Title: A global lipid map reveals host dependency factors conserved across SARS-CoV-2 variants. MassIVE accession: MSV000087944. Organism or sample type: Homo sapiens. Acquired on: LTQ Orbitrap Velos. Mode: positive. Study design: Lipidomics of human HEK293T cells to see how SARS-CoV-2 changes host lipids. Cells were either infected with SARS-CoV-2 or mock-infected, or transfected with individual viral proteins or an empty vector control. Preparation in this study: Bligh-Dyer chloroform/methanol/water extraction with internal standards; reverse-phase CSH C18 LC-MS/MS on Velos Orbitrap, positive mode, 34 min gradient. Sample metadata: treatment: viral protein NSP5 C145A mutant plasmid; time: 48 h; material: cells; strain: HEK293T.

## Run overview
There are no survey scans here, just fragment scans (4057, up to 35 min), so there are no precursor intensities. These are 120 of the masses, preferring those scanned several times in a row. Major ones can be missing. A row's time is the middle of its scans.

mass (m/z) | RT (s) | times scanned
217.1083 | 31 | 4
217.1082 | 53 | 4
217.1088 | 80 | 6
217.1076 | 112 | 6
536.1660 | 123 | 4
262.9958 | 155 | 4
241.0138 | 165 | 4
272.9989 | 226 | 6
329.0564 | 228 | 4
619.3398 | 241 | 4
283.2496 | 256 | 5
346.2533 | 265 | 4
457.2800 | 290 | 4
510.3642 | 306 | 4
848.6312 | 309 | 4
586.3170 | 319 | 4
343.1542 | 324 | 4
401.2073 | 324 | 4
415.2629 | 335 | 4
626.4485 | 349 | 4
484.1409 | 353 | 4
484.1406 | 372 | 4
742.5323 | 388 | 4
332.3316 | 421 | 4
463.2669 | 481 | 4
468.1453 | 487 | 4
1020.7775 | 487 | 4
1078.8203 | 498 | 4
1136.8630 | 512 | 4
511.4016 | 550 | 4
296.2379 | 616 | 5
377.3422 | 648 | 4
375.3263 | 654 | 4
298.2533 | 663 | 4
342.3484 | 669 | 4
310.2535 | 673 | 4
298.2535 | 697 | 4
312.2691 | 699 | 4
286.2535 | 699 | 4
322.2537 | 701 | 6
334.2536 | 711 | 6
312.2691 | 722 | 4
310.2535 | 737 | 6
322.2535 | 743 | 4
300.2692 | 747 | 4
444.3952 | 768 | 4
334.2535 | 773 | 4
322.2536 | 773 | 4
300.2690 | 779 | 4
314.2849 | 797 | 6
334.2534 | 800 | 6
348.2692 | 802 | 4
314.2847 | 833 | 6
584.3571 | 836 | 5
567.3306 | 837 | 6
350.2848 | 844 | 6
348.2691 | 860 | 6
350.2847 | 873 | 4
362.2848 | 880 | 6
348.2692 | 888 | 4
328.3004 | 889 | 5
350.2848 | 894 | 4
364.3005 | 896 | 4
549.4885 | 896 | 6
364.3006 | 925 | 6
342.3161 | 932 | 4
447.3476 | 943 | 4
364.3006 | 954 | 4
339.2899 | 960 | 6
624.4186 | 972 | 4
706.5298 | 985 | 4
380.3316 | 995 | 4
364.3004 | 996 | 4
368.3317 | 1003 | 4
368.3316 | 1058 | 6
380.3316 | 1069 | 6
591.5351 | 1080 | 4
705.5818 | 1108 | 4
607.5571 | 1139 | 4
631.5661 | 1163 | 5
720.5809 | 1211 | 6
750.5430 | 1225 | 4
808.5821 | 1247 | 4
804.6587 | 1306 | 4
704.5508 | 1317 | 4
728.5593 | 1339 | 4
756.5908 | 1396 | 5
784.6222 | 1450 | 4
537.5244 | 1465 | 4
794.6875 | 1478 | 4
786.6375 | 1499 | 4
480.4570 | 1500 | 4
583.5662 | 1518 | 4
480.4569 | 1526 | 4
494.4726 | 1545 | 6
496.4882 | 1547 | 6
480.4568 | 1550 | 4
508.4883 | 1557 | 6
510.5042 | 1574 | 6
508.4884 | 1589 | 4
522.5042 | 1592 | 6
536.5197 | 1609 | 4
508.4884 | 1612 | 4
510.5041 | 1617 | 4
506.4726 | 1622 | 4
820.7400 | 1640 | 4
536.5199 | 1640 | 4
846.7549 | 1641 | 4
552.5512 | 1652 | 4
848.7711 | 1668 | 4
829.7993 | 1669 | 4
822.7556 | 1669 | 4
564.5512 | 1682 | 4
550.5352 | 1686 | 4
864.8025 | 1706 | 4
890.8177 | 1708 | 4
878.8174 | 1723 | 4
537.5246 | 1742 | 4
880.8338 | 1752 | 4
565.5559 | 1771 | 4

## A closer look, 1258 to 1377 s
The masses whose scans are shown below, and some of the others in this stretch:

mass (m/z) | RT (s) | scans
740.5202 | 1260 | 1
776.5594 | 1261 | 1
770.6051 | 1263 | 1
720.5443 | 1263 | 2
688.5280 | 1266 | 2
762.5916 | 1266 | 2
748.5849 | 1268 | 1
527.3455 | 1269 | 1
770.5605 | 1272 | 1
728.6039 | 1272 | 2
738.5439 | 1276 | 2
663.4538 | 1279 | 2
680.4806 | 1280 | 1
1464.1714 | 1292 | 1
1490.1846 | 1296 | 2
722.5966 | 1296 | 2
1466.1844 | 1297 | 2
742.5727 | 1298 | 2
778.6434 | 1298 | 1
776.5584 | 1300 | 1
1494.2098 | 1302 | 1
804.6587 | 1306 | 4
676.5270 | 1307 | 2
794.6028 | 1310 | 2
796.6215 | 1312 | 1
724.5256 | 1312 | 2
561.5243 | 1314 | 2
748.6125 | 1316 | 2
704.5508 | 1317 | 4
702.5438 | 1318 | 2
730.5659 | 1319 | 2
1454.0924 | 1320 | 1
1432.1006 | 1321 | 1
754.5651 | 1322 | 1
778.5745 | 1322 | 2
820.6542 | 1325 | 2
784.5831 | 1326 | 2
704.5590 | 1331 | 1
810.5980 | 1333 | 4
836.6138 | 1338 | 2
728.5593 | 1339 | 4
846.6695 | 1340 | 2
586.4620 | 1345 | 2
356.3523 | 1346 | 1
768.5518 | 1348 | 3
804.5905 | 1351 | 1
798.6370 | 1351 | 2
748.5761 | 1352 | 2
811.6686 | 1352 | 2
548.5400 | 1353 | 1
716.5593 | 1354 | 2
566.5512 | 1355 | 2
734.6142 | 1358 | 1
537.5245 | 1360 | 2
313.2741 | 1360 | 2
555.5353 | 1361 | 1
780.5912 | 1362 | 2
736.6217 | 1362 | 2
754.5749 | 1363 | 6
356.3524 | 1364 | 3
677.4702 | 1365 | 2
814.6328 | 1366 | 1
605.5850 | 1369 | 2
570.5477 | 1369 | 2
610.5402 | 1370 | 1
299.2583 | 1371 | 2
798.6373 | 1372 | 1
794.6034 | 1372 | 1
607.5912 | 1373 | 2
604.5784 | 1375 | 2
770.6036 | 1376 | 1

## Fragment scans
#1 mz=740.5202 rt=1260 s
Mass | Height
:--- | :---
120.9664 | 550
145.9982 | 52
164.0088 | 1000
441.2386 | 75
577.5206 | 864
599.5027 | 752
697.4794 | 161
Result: C39H76NNaO8P+; most likely C39H76NO8P as [M+Na]+. No structure assigned. Likely class: Glycerophospholipids.
Peaks:
145.9982 = C2H6NNaO3P+
164.0088 = C2H8NNaO4P+
441.2386 = C21H39NaO6P+
577.5206 = C37H69O4+
599.5027 = C37H68NaO4+
697.4794 = C37H71NaO8P+ (C2H5N lost)

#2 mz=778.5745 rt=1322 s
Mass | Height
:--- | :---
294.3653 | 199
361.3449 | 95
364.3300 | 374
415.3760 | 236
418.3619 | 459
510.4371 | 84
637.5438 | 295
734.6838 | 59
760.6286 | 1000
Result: Composition C45H81NO7P+; not identified further. A better scan would help confirm this.

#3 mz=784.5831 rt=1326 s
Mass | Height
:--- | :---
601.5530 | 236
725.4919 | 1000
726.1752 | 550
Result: Ion formula probably C42H84NNaO8P+.

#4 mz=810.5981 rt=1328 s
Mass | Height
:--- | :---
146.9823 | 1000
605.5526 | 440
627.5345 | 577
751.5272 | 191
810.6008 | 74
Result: Composition C44H86NNaO8P+; not identified further. A better scan would help confirm this.
Peaks:
146.9823 = C2H5NaO4P+
605.5526 = C39H73O4+
751.5272 = C41H77NaO8P+ (C3H9N lost)
810.6008 = C44H86NNaO8P+ (precursor)

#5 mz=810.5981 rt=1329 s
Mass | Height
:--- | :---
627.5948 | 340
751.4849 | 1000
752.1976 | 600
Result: Composition C44H86NNaO8P+; not identified further. A better scan would help confirm this. Much of the strong signal is not assigned to this ion.

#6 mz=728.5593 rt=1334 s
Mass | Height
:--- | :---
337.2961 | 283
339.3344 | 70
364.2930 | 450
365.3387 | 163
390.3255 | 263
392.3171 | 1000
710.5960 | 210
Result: A weak lead: PE 36:1, C41H80NO8P, [M+H-H2O]+. A better scan would help confirm this.
Peaks:
392.3171 = C24H42NO3+

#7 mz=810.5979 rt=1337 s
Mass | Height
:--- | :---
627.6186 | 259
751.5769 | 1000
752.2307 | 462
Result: Composition C44H86NNaO8P+; not identified further. A better scan would help confirm this. Much of the strong signal is not assigned to this ion.

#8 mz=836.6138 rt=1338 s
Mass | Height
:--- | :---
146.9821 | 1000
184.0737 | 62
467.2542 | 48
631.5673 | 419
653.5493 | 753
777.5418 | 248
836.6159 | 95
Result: C46H88NNaO8P+; most likely C46H88NO8P as [M+Na]+. No structure assigned. Likely class: Glycerophospholipids. A better scan would help confirm this.
Peaks:
146.9821 = C2H5NaO4P+
467.2542 = C23H41NaO6P+
777.5418 = C43H79NaO8P+ (C3H9N lost)
836.6159 = C46H88NNaO8P+ (precursor)

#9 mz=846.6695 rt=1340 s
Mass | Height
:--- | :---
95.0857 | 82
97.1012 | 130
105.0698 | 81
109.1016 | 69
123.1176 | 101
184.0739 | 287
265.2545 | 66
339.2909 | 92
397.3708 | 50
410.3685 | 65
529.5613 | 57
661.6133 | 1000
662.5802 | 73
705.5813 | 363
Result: Low-mass fragments fit 123.1176 C9H15+, 109.1016 C8H13+, 105.0698 C8H9+, 97.1012 C7H13+, 95.0857 C7H11+.

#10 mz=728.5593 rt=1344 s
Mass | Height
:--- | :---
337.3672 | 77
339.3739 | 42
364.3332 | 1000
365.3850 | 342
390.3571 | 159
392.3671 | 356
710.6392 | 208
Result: C41H79NO7P+; most likely C41H78NO7P as [M+H]+. No structure assigned. Likely class: Glycerophospholipids. A better scan would help confirm this.
Peaks:
390.3571 = C22H48NO4+

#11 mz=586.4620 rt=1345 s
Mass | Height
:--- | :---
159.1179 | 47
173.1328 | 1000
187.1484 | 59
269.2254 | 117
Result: Likely Lutein, CC(C=CC=C(C)C=CC1=C(C)CC(O)CC1(C)C)=CC=CC=C(C)C=CC=C(C)C=CC1C(C)=CC(O)CC1(C)C or a close isomer (C40H56O2, [M+NH4]+). Likely class: Prenol lipids.
Possible structures (probability):
Lutein, CC(C=CC=C(C)C=CC1=C(C)CC(O)CC1(C)C)=CC=CC=C(C)C=CC=C(C)C=CC1C(C)=CC(O)CC1(C)C as [M+NH4]+, p=0.39
Lactucaxanthin, CC(C=CC=C(C)C=CC1C(C)=CC(O)CC1(C)C)=CC=CC=C(C)C=CC=C(C)C=CC1C(C)=CC(O)CC1(C)C as [M+NH4]+, p=0.04
C=C(C)C1CCC2(N3CC3)CCC3(C)C(CCC4C5(C)CC=C(C6=CC7C(C6)C7C(=O)OCC)C(C)(C)C5CCC43C)C12 as [M+H]+, p=0.03
something else, p=0.54
Peaks:
159.1179 = C12H15+
173.1328 = C13H17+
187.1484 = C14H19+

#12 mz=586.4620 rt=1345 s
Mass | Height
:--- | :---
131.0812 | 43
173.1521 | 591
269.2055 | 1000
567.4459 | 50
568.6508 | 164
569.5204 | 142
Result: Composition C40H60NO2+; not identified further. A better scan would help confirm this. Much of the strong signal is not assigned to this ion.

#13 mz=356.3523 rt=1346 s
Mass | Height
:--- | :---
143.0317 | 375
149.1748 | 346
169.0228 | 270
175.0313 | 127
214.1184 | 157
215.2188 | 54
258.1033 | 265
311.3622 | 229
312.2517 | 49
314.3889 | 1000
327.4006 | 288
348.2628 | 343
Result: Composition C22H46NO2+; not identified further. Much of the strong signal is not assigned to this ion.

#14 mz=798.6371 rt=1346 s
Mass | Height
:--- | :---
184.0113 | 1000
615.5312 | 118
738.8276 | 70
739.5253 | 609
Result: Ion formula probably C46H89NO7P+. Much of the strong signal is not assigned to this ion.

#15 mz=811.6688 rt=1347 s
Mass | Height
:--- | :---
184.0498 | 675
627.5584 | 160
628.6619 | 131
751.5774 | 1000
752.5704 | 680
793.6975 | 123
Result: Composition C47H92N2O6P+; not identified further. A better scan would help confirm this. Much of the strong signal is not assigned to this ion.

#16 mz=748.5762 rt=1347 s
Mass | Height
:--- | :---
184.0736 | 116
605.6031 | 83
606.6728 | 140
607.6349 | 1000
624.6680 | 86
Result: Ion formula probably C41H81NO8P+. What was isolated is the M+2 isotope of that ion.

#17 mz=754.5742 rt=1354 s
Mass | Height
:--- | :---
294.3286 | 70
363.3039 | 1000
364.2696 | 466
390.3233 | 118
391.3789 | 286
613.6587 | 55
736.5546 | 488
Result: Ion formula probably C43H81NO7P+. A better scan would help confirm this.

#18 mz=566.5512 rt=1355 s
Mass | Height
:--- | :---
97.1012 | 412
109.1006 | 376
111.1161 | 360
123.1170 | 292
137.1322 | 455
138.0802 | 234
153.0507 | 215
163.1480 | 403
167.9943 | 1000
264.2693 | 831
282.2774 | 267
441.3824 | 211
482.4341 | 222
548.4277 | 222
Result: Composition C36H72NO3+; not identified further.
Peaks:
97.1012 = C7H13+
109.1006 = C8H13+
111.1161 = C8H15+
123.1170 = C9H15+
137.1322 = C10H17+
163.1480 = C12H19+
264.2693 = C18H34N+

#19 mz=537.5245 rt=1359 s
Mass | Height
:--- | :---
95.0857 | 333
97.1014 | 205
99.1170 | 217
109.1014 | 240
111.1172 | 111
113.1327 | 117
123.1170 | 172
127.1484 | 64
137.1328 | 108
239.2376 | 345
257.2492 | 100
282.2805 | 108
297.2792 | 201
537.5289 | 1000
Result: Ranked ion formulas (unconfirmed): C35H69O3+, score 0.70. Top candidate: [M+H]+ of C35H68O3. Under C35H69O3+: assigned ions: 297.2792 C19H37O2+, 239.2376 C16H31O+, 137.1328 C10H17+, 127.1484 C9H19+, 123.1170 C9H15+, 113.1327 C8H17+, 111.1172 C8H15+, 109.1014 C8H13+, 99.1170 C7H15+, 97.1014 C7H13+, 95.0857 C7H11+.

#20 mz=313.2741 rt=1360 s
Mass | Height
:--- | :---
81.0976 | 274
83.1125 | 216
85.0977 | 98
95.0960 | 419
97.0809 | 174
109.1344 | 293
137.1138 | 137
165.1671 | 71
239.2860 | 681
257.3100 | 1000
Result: Composition C19H37O3+; not identified further. A better scan would help confirm this. Much of the strong signal is not assigned to this ion.

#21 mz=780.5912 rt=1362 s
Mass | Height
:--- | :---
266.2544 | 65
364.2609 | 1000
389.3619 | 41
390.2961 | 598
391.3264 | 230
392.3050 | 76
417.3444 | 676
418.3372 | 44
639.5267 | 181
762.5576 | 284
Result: Ion formula probably C45H83NO7P+.

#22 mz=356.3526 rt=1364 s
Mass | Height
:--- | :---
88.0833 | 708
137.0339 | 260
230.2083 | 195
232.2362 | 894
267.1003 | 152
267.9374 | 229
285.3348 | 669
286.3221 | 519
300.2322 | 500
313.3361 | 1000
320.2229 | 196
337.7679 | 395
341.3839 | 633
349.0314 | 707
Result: Composition C22H46NO2+; not identified further. Much of the strong signal is not assigned to this ion.

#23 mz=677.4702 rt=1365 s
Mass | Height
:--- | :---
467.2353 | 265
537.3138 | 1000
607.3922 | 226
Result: Ion formula probably C43H66O4P+.
Possible structures for C43H65O4P [M+H]+ (probability):
CCC(C)(C)c1ccc(OP(=O)(Oc2ccc(C(C)(C)CC)cc2C(C)(C)CC)Oc2ccc(C(C)(C)CC)cc2C(C)(C)CC)cc1 (in silico), p=0.17
something else, p=0.83
Peaks:
467.2353 = C28H36O4P+
537.3138 = C33H46O4P+
607.3922 = C38H56O4P+ (C5H10 lost)

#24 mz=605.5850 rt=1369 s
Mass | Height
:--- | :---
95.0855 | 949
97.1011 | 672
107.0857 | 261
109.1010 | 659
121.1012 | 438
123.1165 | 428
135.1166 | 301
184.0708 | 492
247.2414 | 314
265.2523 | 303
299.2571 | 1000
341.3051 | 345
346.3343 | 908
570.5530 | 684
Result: Likely inorganic or metal-containing ion. A better scan would help confirm this.

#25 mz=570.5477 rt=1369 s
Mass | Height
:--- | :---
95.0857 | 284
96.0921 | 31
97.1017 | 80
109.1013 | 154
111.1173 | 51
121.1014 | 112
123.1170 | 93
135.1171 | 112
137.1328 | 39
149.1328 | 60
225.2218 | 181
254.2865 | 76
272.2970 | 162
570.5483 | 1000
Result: Ion formula probably C35H72NO4+. A better scan would help confirm this.
Peaks:
95.0857 = C7H11+
97.1017 = C7H13+
109.1013 = C8H13+
111.1173 = C8H15+
121.1014 = C9H13+
123.1170 = C9H15+
135.1171 = C10H15+
137.1328 = C10H17+
149.1328 = C11H17+
225.2218 = C15H29O+
570.5483 = C35H72NO4+ (precursor)

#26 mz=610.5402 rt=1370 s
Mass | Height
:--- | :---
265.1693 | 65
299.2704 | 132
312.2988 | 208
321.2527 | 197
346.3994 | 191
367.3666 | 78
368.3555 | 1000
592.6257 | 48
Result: Ion formula probably C37H72NO5+. A better scan would help confirm this.

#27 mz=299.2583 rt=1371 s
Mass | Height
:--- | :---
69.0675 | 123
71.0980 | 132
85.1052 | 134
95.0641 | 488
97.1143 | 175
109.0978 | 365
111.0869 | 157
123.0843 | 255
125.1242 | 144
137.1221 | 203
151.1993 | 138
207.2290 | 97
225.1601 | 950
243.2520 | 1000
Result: Composition C18H35O3+; not identified further. A better scan would help confirm this. Much of the strong signal is not assigned to this ion.

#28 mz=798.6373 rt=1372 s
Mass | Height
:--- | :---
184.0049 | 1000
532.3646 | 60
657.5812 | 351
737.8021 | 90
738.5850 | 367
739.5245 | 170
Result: Ion formula probably C46H89NO7P+. Much of the strong signal is not assigned to this ion.

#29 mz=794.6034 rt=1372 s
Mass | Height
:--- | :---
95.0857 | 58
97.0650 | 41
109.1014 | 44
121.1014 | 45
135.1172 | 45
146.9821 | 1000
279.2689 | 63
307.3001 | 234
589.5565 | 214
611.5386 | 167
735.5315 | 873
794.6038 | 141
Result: A weak lead: PC O-36:2, C44H86NO7P, [M+Na]+.
Peaks:
95.0857 = C7H11+
97.0650 = C6H9O+
109.1014 = C8H13+
121.1014 = C9H13+
135.1172 = C10H15+
146.9821 = C2H5NaO4P+
279.2689 = C19H35O+
307.3001 = C21H39O+
735.5315 = C41H77NaO7P+ (C3H9N lost)
794.6038 = C44H86NNaO7P+ (precursor)

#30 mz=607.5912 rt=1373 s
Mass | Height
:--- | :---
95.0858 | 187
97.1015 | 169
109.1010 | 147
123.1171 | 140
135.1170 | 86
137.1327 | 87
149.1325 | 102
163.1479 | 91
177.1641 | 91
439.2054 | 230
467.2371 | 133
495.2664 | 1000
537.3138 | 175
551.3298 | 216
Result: Low-mass fragments fit 163.1479 C12H19+, 149.1325 C11H17+, 137.1327 C10H17+, 135.1170 C10H15+, 123.1171 C9H15+, 109.1010 C8H13+, 97.1015 C7H13+, 95.0858 C7H11+.

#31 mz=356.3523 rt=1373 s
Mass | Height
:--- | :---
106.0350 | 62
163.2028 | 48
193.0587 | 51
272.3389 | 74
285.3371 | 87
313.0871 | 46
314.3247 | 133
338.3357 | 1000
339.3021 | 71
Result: Ion formula probably C22H46NO2+. Much of the strong signal is not assigned to this ion.

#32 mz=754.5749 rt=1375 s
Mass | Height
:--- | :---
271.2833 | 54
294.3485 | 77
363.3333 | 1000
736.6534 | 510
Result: Composition C43H81NO7P+; not identified further. A better scan would help confirm this. Much of the strong signal is not assigned to this ion.

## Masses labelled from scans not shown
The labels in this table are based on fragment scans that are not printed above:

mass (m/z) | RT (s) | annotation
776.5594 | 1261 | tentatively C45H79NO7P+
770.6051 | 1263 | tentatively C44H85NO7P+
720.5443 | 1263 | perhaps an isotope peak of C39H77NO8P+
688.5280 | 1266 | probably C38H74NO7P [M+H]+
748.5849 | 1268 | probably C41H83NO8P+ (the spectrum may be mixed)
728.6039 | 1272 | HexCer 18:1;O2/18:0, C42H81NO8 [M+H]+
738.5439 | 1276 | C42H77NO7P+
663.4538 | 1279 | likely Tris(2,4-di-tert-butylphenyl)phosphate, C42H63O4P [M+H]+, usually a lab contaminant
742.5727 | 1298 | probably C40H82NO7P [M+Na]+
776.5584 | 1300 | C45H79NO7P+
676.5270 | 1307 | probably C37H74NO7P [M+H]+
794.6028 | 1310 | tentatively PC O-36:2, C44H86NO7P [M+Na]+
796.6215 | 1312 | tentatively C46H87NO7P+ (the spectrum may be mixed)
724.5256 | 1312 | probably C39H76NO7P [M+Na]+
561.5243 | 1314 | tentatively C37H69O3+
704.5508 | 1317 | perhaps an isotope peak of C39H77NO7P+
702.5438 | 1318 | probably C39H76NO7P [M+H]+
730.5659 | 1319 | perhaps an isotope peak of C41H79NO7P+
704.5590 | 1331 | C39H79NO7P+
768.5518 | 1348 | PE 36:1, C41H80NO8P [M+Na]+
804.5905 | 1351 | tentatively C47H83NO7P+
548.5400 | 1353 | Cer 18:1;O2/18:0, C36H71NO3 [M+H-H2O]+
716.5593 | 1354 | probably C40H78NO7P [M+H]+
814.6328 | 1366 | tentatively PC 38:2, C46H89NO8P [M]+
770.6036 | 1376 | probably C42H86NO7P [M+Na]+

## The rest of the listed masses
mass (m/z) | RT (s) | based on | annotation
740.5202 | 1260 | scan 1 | probably C39H76NO8P [M+Na]+
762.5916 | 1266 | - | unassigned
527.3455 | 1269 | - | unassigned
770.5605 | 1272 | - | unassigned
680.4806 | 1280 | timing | probably [M+NH4]+ of the molecule that gives 663.4538 (likely Tris(2,4-di-tert-butylphenyl)phosphate), usually a lab contaminant
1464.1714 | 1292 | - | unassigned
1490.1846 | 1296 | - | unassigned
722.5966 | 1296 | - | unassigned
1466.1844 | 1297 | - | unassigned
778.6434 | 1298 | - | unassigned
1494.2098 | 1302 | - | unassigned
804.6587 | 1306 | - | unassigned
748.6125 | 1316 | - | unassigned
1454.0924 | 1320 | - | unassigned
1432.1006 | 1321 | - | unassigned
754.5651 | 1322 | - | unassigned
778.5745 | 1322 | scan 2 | probably C45H81NO7P+
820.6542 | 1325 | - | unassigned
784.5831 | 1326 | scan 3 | tentatively C42H84NNaO8P+
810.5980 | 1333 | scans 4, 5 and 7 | probably C44H86NNaO8P+
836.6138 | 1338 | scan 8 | probably C46H88NO8P [M+Na]+
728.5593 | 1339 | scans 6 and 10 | tentatively PE 36:1, C41H80NO8P [M+H-H2O]+
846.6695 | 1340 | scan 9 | unassigned
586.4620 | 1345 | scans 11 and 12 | likely Lutein or an isomer, C40H56O2 [M+NH4]+
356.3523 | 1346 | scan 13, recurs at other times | probably C22H46NO2+ (the spectrum may be mixed) (perhaps background, or a peak's tail)
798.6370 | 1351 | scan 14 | tentatively C46H89NO7P+ (the spectrum may be mixed)
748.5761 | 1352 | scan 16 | perhaps an isotope peak of C41H81NO8P+
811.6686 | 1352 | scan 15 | probably C47H92N2O6P+ (the spectrum may be mixed)
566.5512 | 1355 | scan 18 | C36H72NO3+
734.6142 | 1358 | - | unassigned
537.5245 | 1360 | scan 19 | unassigned
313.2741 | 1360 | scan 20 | probably C19H37O3+ (the spectrum may be mixed)
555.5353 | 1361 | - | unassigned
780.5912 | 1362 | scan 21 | tentatively C45H83NO7P+
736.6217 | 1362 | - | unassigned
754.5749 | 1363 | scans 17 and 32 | tentatively C43H81NO7P+
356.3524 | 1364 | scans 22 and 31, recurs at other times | probably C22H46NO2+ (the spectrum may be mixed) (perhaps background, or a peak's tail)
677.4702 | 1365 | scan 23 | tentatively C43H66O4P+
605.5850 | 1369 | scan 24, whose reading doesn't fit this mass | unassigned
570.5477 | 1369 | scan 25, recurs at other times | tentatively C35H72NO4+ (perhaps background, or a peak's tail)
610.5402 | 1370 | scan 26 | tentatively C37H72NO5+
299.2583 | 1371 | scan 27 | probably C18H35O3+ (the spectrum may be mixed)
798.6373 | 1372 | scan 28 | tentatively C46H89NO7P+ (the spectrum may be mixed)
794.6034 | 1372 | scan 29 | tentatively PC O-36:2, C44H86NO7P [M+Na]+
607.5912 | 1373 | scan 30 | unassigned
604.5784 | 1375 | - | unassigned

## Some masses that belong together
- At 1279 s, 2 masses probably come from one molecule, likely Tris(2,4-di-tert-butylphenyl)phosphate (C42H63O4P), usually a lab contaminant: 663.4538 [M+H]+ and 680.4806 [M+NH4]+.